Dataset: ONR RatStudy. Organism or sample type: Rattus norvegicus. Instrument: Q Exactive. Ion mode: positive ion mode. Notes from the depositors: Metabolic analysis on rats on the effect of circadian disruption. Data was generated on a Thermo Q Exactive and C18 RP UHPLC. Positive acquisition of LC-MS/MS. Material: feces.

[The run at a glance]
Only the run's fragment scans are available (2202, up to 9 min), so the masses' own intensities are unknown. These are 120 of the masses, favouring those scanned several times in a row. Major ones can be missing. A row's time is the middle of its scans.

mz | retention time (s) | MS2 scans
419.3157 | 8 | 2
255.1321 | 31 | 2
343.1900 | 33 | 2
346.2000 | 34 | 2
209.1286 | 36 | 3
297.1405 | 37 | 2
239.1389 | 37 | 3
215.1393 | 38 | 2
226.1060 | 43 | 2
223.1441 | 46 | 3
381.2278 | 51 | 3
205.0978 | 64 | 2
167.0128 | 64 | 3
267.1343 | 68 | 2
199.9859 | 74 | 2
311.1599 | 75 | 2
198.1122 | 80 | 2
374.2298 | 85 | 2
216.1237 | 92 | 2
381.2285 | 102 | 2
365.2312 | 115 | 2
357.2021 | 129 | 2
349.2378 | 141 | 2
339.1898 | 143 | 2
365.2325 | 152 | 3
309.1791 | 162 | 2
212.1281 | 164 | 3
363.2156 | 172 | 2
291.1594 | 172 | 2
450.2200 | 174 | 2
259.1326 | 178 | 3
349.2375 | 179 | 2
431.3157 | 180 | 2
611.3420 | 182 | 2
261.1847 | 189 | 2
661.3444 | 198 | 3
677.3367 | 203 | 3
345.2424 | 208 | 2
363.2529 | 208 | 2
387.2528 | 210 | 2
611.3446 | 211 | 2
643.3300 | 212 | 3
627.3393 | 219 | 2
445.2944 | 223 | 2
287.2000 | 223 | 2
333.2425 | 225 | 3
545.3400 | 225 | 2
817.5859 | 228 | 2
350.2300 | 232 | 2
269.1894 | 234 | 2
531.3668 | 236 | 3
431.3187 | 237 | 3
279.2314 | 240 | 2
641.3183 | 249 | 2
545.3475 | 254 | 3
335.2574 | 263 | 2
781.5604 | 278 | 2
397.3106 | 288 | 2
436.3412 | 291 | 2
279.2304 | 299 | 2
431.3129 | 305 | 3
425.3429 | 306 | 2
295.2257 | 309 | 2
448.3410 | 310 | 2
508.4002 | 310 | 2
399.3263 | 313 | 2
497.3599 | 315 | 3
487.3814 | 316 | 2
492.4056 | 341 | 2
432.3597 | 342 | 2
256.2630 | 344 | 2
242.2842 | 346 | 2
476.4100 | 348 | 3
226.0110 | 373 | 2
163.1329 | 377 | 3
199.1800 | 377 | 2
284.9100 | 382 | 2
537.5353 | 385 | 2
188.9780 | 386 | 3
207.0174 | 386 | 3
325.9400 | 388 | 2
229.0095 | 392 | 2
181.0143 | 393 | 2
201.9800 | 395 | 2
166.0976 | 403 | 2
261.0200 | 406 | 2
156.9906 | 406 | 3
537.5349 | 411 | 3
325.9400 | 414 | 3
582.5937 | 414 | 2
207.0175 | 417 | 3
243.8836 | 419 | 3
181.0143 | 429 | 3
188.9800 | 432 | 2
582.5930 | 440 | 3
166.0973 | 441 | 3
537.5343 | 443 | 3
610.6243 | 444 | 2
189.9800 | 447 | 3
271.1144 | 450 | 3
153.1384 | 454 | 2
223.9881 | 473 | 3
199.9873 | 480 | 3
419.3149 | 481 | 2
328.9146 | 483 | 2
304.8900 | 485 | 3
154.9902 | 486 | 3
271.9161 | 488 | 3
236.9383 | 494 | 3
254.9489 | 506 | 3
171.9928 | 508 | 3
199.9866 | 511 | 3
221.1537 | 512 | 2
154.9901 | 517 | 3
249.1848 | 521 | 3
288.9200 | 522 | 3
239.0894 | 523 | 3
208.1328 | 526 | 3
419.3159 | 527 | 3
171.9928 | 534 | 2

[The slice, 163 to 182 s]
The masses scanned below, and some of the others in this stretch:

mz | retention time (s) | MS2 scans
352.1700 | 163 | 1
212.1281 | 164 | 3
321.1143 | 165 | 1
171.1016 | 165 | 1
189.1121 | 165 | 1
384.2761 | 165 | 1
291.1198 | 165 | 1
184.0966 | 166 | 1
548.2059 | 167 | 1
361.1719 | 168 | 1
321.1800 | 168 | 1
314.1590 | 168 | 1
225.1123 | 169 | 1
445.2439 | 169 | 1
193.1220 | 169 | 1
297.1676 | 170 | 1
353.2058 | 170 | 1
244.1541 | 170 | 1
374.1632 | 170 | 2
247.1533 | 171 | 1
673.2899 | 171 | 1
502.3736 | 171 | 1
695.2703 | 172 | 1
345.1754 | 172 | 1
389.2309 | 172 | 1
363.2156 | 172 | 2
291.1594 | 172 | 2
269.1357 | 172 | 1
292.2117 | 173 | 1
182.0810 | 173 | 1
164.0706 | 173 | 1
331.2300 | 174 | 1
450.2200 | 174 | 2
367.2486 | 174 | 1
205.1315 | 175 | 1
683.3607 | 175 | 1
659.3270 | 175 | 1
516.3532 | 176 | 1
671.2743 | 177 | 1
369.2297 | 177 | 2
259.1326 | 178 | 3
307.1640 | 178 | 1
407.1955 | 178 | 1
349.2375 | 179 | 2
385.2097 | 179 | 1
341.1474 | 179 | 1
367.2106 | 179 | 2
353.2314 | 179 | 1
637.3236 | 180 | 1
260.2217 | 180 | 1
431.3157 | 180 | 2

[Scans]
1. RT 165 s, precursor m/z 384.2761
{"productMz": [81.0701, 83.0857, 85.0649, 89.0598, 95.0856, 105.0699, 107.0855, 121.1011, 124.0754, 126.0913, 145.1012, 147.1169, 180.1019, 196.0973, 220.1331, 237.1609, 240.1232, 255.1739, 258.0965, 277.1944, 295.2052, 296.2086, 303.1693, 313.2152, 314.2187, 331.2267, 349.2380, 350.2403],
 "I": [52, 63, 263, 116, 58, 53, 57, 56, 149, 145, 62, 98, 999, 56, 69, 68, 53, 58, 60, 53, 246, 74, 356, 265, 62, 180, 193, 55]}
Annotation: Neutral losses: H2O + NH3 to 349.2380. Fragments with one fitting formula: 147.1169 C11H15+, 145.1012 C11H13+, 121.1011 C9H13+, 107.0855 C8H11+, 105.0699 C8H9+, 95.0856 C7H11+, 89.0598 C4H9O2+, 85.0649 C5H9O+, 83.0857 C6H11+, 81.0701 C6H9+.

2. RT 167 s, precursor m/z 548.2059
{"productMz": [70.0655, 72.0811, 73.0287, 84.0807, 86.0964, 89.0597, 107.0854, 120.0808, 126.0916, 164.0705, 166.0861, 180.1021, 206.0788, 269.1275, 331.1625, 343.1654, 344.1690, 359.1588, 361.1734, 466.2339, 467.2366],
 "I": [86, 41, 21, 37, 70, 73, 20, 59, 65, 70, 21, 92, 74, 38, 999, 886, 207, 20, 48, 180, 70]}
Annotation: Fragments with one fitting formula: 126.0916 C7H12NO+, 120.0808 C8H10N+, 89.0597 C4H9O2+, 86.0964 C5H12N+, 70.0655 C4H8N+. Formula candidates: C26H34N3O8S+, score 0.08.

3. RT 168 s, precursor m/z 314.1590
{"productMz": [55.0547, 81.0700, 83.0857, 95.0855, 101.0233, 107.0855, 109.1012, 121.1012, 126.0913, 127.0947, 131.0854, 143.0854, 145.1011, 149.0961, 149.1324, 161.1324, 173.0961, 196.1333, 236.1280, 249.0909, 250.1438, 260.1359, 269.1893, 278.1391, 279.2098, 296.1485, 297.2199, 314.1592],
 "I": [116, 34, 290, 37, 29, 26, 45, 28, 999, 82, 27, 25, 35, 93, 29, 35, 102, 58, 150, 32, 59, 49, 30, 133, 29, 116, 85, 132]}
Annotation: Ion formula C15H24NO6+; adduct and structure open. (p = 0.97). Class: Carboxylic acids and derivatives.
Peak formulas, by exact mass: 55.0547 C4H7+ | 83.0857 C6H11+ | 109.1012 C8H13+ | 126.0913 C7H12NO+ | 149.0961 C10H13O+ | 173.0961 C12H13O+ | 196.1333 C11H18NO2+ | 236.1280 C13H18NO3+ loss of C2H6O3 | 250.1438 C14H20NO3+ loss of CH2O2 + H2O | 278.1391 C15H20NO4+ loss of 2 H2O | 296.1485 C15H22NO5+ loss of H2O | 314.1592 C15H24NO6+ precursor

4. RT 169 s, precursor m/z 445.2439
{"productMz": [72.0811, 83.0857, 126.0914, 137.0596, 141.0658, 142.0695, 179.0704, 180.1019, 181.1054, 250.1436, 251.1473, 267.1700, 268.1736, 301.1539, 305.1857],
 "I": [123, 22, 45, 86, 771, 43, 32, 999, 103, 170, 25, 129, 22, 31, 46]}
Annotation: Fragments with one fitting formula: 141.0658 C6H9N2O2+, 72.0811 C4H10N+. Formula candidates: C23H33N4O5+, score 0.24.

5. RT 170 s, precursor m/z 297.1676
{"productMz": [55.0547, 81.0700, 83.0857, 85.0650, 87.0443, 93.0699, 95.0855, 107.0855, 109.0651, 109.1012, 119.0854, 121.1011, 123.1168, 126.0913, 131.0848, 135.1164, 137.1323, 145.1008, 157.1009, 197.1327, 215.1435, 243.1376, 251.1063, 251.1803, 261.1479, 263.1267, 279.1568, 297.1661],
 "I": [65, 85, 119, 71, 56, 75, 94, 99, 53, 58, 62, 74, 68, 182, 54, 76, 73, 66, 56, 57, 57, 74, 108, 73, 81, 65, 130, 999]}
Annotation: Neutral losses: H2O to 279.1568. Fragments with one fitting formula: 157.1009 C12H13+, 145.1008 C11H13+, 137.1323 C10H17+, 135.1164 C10H15+, 131.0848 C10H11+, 123.1168 C9H15+, 121.1011 C9H13+, 119.0854 C9H11+, 109.1012 C8H13+, 107.0855 C8H11+, 95.0855 C7H11+, 93.0699 C7H9+, 87.0443 C4H7O2+, 85.0650 C5H9O+, 83.0857 C6H11+, 81.0700 C6H9+, 55.0547 C4H7+.

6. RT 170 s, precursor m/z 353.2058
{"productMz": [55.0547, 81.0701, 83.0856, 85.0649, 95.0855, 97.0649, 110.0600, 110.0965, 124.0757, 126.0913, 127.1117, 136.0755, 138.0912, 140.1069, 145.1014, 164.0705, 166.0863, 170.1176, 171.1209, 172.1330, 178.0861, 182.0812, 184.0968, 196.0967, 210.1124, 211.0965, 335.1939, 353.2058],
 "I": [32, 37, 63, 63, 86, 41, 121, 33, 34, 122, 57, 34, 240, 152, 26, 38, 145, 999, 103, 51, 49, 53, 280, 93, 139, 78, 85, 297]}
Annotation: Formula candidates: C18H29N2O5+, score 0.61. The first would be C18H28N2O5 as [M+H]+. Assuming C18H29N2O5+: assigned product ions: 211.0965 C11H15O4+, 210.1124 C11H16NO3+, 196.0967 C10H14NO3+, 184.0968 C9H14NO3+, 182.0812 C9H12NO3+, 178.0861 C10H12NO2+, 172.1330 C9H18NO2+, 170.1176 C9H16NO2+, 166.0863 C9H12NO2+, 140.1069 C8H14NO+, 138.0912 C8H12NO+, 127.1117 C8H15O+, 126.0913 C7H12NO+, 110.0600 C6H8NO+, 97.0649 C6H9O+, 95.0855 C7H11+, 85.0649 C5H9O+, 83.0856 C6H11+.

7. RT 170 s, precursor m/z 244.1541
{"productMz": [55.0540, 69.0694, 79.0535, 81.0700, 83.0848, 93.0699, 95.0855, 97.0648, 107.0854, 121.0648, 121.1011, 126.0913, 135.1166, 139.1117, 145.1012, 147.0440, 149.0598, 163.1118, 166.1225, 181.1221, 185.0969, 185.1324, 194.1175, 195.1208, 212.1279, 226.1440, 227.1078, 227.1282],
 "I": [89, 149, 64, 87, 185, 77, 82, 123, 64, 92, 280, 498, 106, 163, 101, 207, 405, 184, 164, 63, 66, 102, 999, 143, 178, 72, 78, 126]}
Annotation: Ion formula C12H22NO4+; adduct and structure open. (p = 0.99).
Peak formulas, by exact mass: 55.0540 C4H7+ | 69.0694 C5H9+ | 79.0535 C6H7+ | 81.0700 C6H9+ | 83.0848 C6H11+ | 93.0699 C7H9+ | 95.0855 C7H11+ | 97.0648 C6H9O+ | 107.0854 C8H11+ | 121.0648 C8H9O+ | 121.1011 C9H13+ | 126.0913 C7H12NO+ | 135.1166 C10H15+ | 139.1117 C9H15O+ | 145.1012 C11H13+ | 149.0598 C9H9O2+ | 163.1118 C11H15O+ | 166.1225 C10H16NO+ loss of C2H6O3 | 181.1221 C11H17O2+ loss of CH5NO2 | 194.1175 C11H16NO2+ | 212.1279 C11H18NO3+ loss of CH4O | 226.1440 C12H20NO3+ loss of H2O | 227.1282 C12H19O4+ loss of NH3

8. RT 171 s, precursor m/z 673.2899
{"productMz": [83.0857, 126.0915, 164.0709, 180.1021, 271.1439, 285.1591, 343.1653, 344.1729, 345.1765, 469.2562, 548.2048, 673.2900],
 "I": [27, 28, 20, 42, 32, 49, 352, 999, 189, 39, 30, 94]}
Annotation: Formula candidates: C41H41N2O7+, score 0.08.

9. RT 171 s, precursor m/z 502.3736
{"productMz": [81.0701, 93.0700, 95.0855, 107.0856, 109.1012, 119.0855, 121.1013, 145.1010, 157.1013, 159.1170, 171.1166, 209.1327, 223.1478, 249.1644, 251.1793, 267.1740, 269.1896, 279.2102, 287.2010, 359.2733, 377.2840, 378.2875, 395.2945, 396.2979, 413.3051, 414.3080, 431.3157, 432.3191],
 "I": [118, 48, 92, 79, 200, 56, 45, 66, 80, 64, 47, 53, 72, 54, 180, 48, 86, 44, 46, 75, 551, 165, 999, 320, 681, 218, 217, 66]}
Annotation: Ion C27H52NO7+, likely [M+NH4]+ of C27H48O7; structure open.

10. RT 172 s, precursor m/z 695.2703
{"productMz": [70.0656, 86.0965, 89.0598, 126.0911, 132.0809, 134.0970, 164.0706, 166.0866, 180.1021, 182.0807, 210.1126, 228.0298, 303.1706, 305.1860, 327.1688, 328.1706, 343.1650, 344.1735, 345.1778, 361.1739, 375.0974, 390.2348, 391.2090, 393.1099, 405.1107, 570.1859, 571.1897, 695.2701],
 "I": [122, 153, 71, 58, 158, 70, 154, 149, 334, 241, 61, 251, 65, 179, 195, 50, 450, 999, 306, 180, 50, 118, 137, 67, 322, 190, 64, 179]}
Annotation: Fragments with one fitting formula: 134.0970 C9H12N+, 132.0809 C9H10N+, 89.0598 C4H9O2+, 86.0965 C5H12N+, 70.0656 C4H8N+. Formula candidates: C25H47N2O20+, score 0.40.

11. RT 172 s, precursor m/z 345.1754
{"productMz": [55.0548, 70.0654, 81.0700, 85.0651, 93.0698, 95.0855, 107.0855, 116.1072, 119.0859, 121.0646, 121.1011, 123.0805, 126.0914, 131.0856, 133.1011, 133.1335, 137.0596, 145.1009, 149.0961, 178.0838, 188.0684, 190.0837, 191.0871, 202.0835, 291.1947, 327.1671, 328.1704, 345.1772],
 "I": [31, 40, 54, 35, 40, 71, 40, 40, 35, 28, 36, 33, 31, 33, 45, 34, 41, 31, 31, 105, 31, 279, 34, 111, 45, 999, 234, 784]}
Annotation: Precursor ion composition C20H23F2N2O+; no structure assigned.
Peak formulas, by exact mass: 81.0700 C6H9+ | 95.0855 C7H11+ | 107.0855 C8H11+ | 116.1072 C6H14NO+ | 133.1011 C10H13+ | 327.1671 C20H21F2N2+ loss of H2O | 345.1772 C20H23F2N2O+ precursor

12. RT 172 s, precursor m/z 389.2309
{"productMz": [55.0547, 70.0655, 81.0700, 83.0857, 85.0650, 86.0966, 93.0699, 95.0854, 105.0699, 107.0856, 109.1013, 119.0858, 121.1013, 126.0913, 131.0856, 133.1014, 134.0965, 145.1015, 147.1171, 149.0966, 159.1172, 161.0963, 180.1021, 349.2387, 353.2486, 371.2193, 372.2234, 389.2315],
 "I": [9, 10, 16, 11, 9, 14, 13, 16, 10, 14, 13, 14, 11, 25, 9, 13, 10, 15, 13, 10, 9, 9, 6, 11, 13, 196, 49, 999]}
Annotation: Ion formula probably C21H34NaO5+. (p = 0.66).
Peak formulas, by exact mass: 55.0547 C4H7+ | 81.0700 C6H9+ | 83.0857 C6H11+ | 85.0650 C5H9O+ | 93.0699 C7H9+ | 95.0854 C7H11+ | 105.0699 C8H9+ | 107.0856 C8H11+ | 109.1013 C8H13+ | 119.0858 C9H11+ | 121.1013 C9H13+ | 131.0856 C10H11+ | 133.1014 C10H13+ | 145.1015 C11H13+ | 147.1171 C11H15+ | 149.0966 C10H13O+ | 159.1172 C12H15+ | 161.0963 C11H13O+ | 349.2387 C21H33O4+ loss of HNaO | 371.2193 C21H32NaO4+ loss of H2O | 389.2315 C21H34NaO5+ precursor

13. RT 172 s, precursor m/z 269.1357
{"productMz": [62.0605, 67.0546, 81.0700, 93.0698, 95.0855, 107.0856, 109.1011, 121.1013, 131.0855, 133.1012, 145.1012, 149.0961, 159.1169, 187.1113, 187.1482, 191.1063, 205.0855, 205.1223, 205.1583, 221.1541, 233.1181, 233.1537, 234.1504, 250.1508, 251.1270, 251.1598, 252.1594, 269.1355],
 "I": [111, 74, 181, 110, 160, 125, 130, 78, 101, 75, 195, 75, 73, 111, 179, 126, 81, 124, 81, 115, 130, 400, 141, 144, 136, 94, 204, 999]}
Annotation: Ion formula C12H22NaO5+; adduct and structure open. This ion alone may not settle the call.

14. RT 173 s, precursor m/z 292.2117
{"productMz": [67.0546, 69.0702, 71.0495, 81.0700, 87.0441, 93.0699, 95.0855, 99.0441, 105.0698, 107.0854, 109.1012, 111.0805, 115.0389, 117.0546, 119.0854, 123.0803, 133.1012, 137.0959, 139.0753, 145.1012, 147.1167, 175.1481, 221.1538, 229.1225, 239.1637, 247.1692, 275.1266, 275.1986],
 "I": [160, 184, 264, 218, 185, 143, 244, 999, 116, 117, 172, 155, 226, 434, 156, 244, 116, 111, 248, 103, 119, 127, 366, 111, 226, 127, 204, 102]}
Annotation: Tentatively the lipid FA 14:1;O3 (C14H26O5, [M+NH4]+). (p = 0.70).
Peak formulas, by exact mass: 67.0546 C5H7+ | 69.0702 C5H9+ | 71.0495 C4H7O+ | 81.0700 C6H9+ | 87.0441 C4H7O2+ | 93.0699 C7H9+ | 95.0855 C7H11+ | 99.0441 C5H7O2+ | 105.0698 C8H9+ | 107.0854 C8H11+ | 109.1012 C8H13+ | 111.0805 C7H11O+ | 115.0389 C5H7O3+ | 117.0546 C5H9O3+ | 119.0854 C9H11+ | 123.0803 C8H11O+ | 133.1012 C10H13+ | 137.0959 C9H13O+ | 139.0753 C8H11O2+ | 145.1012 C11H13+ | 147.1167 C11H15+ | 175.1481 C13H19+ | 221.1538 C14H21O2+ | 239.1637 C14H23O3+ loss of 2 H2O + NH3

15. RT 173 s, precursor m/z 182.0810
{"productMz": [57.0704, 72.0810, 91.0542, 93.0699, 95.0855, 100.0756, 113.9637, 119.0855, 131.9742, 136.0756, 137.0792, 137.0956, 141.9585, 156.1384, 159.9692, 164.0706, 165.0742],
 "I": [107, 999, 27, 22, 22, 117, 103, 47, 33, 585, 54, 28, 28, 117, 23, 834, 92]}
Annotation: Ion formula C9H12NO3+; adduct and structure open. (p = 0.97).
Peak formulas, by exact mass: 57.0704 C4H9+ | 100.0756 C5H10NO+ loss of C4H2O2 | 136.0756 C8H10NO+ loss of CH2O2 | 164.0706 C9H10NO2+ loss of H2O

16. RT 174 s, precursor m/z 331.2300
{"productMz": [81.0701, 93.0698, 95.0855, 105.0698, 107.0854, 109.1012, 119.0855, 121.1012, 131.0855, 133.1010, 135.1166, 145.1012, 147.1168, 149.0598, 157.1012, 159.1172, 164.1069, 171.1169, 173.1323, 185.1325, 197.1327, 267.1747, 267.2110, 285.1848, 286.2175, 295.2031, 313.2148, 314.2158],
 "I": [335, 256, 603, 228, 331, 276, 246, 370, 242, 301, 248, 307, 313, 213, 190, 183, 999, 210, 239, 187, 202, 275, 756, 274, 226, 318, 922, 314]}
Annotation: Fragments with one fitting formula: 131.0855 C10H11+, 121.1012 C9H13+, 119.0855 C9H11+, 109.1012 C8H13+, 107.0854 C8H11+, 105.0698 C8H9+, 95.0855 C7H11+, 93.0698 C7H9+, 81.0701 C6H9+.

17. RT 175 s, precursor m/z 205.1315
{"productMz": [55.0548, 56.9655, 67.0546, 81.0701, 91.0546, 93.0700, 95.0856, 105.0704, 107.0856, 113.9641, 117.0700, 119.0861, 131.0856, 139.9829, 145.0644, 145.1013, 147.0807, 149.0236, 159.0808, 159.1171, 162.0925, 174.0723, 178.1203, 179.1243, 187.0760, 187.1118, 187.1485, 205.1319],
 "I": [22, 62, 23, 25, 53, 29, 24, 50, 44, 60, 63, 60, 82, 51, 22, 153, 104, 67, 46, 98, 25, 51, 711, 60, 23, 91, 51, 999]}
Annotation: Ion formula C10H18N2NaO+; adduct and structure open. A better scan would help confirm this. (p = 0.92).
Peak formulas, by exact mass: 91.0546 C7H7+ | 93.0700 C7H9+ | 105.0704 C8H9+ | 107.0856 C8H11+ loss of C2H7N2NaO | 117.0700 C9H9+ | 119.0861 C9H11+ | 131.0856 C10H11+ | 178.1203 C9H17NNaO+ loss of HCN | 205.1319 C10H18N2NaO+ precursor

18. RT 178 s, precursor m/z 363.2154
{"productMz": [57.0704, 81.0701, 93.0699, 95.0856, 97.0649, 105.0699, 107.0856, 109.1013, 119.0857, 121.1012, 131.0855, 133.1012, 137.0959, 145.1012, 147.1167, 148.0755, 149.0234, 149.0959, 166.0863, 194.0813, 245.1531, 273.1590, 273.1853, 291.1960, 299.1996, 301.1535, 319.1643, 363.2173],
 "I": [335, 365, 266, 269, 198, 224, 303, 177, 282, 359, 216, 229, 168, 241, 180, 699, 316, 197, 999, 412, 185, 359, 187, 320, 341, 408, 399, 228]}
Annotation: Ion formula probably C21H31O5+. (p = 0.69).
Peak formulas, by exact mass: 57.0704 C4H9+ | 81.0701 C6H9+ | 93.0699 C7H9+ | 95.0856 C7H11+ | 97.0649 C6H9O+ | 105.0699 C8H9+ | 107.0856 C8H11+ | 109.1013 C8H13+ | 119.0857 C9H11+ | 121.1012 C9H13+ | 131.0855 C10H11+ | 133.1012 C10H13+ | 137.0959 C9H13O+ | 145.1012 C11H13+ | 147.1167 C11H15+ | 149.0234 C8H5O3+ | 149.0959 C10H13O+ | 245.1531 C16H21O2+ | 273.1853 C18H25O2+ loss of C3H6O3 | 291.1960 C18H27O3+ loss of C3H4O2 | 299.1996 C20H27O2+ loss of CH2O2 + H2O | 363.2173 C21H31O5+ precursor

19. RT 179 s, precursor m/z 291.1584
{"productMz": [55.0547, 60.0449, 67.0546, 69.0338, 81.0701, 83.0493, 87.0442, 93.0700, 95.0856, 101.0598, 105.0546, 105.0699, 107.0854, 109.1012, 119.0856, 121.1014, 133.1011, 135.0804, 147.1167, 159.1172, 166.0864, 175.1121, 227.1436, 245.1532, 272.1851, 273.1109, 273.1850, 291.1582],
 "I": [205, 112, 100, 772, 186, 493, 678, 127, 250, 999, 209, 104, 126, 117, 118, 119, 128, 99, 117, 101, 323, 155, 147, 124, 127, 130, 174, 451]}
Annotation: Ion formula C17H23O4+; adduct and structure open. (p = 0.99).
Peak formulas, by exact mass: 55.0547 C4H7+ | 67.0546 C5H7+ | 69.0338 C4H5O+ | 81.0701 C6H9+ | 83.0493 C5H7O+ | 87.0442 C4H7O2+ | 93.0700 C7H9+ | 95.0856 C7H11+ | 101.0598 C5H9O2+ | 105.0546 C4H9O3+ | 105.0699 C8H9+ | 107.0854 C8H11+ | 109.1012 C8H13+ | 119.0856 C9H11+ | 121.1014 C9H13+ | 133.1011 C10H13+ | 135.0804 C9H11O+ | 147.1167 C11H15+ | 159.1172 C12H15+ | 175.1121 C12H15O+ | 227.1436 C16H19O+ loss of CH2O2 + H2O | 245.1532 C16H21O2+ loss of CH2O2 | 291.1582 C17H23O4+ precursor

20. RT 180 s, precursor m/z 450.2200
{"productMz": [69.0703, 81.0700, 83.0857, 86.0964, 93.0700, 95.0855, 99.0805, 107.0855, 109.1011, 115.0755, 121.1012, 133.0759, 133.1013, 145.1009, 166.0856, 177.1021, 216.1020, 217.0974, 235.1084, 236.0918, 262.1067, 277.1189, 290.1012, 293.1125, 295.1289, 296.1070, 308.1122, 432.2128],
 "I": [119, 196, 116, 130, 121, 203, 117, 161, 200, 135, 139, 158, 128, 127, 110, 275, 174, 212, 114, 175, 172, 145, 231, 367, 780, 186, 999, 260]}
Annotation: Fragments with one fitting formula: 145.1009 C11H13+, 133.1013 C10H13+, 133.0759 C8H9N2+, 121.1012 C9H13+, 115.0755 C6H11O2+, 109.1011 C8H13+, 107.0855 C8H11+, 99.0805 C6H11O+, 95.0855 C7H11+, 93.0700 C7H9+, 86.0964 C5H12N+, 83.0857 C6H11+, 81.0700 C6H9+, 69.0703 C5H9+.

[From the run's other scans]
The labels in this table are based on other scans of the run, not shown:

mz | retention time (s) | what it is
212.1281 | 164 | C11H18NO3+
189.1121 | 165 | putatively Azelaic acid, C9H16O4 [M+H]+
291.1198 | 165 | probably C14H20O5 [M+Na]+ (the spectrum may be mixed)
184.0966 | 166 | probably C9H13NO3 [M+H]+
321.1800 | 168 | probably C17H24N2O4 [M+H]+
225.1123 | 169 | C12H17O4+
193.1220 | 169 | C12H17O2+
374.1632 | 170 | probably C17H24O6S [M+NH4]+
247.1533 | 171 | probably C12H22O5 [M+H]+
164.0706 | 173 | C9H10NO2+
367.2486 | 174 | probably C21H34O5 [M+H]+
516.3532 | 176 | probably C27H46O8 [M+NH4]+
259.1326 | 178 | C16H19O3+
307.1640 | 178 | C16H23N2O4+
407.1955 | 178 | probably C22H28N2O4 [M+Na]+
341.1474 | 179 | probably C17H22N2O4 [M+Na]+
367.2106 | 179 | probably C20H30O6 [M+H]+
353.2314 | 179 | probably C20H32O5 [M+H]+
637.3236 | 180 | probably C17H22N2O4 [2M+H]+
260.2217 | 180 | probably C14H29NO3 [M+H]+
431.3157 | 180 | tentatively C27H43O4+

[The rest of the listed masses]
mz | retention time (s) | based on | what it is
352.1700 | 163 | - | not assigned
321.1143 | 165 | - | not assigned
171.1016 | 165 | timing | probably [M+H-H2O]+ of the molecule that gives 189.1121 (putatively Azelaic acid)
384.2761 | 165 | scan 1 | not assigned
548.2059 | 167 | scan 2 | not assigned
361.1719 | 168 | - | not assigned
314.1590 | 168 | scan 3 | C15H24NO6+
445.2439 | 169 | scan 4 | not assigned
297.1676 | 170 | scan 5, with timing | probably [M+Na]+ of the molecule that gives 292.2117 (tentatively FA 14:1;O3)
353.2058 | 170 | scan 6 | not assigned
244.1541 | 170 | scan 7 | C12H22NO4+
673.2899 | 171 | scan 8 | not assigned
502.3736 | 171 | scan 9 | probably C27H48O7 [M+NH4]+
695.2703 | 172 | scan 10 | not assigned
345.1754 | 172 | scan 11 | C20H23F2N2O+
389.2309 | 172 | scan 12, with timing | probably [M+Na]+ of the molecule that gives 367.2486 (C21H34O5)
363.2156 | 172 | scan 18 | tentatively C21H31O5+
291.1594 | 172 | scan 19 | C17H23O4+
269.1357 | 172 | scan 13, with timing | probably [M+Na]+ of the molecule that gives 247.1533 (C12H22O5)
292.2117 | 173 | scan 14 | tentatively FA 14:1;O3, C14H26O5 [M+NH4]+
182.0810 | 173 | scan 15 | C9H12NO3+
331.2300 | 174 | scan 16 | not assigned
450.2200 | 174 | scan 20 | not assigned
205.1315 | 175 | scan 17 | probably C10H18N2NaO+
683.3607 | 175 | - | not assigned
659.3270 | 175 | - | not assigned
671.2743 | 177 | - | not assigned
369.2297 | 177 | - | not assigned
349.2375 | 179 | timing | probably [M+H-H2O]+ of the molecule that gives 367.2486 (C21H34O5)
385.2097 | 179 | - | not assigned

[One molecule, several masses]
- At 165 s, 2 masses probably come from one molecule, putatively Azelaic acid (C9H16O4): 189.1121 [M+H]+ and 171.1016 [M+H-H2O]+.
- At 171 s, 2 masses probably come from one molecule, C12H22O5: 247.1533 [M+H]+ and 269.1357 [M+Na]+.
- At 173 s, 2 masses probably come from one molecule, tentatively FA 14:1;O3 (C14H26O5): 292.2117 [M+NH4]+ and 297.1676 [M+Na]+.
- At 174 s, 3 masses probably come from one molecule, C21H34O5: 367.2486 [M+H]+, 389.2309 [M+Na]+ and 349.2375 [M+H-H2O]+.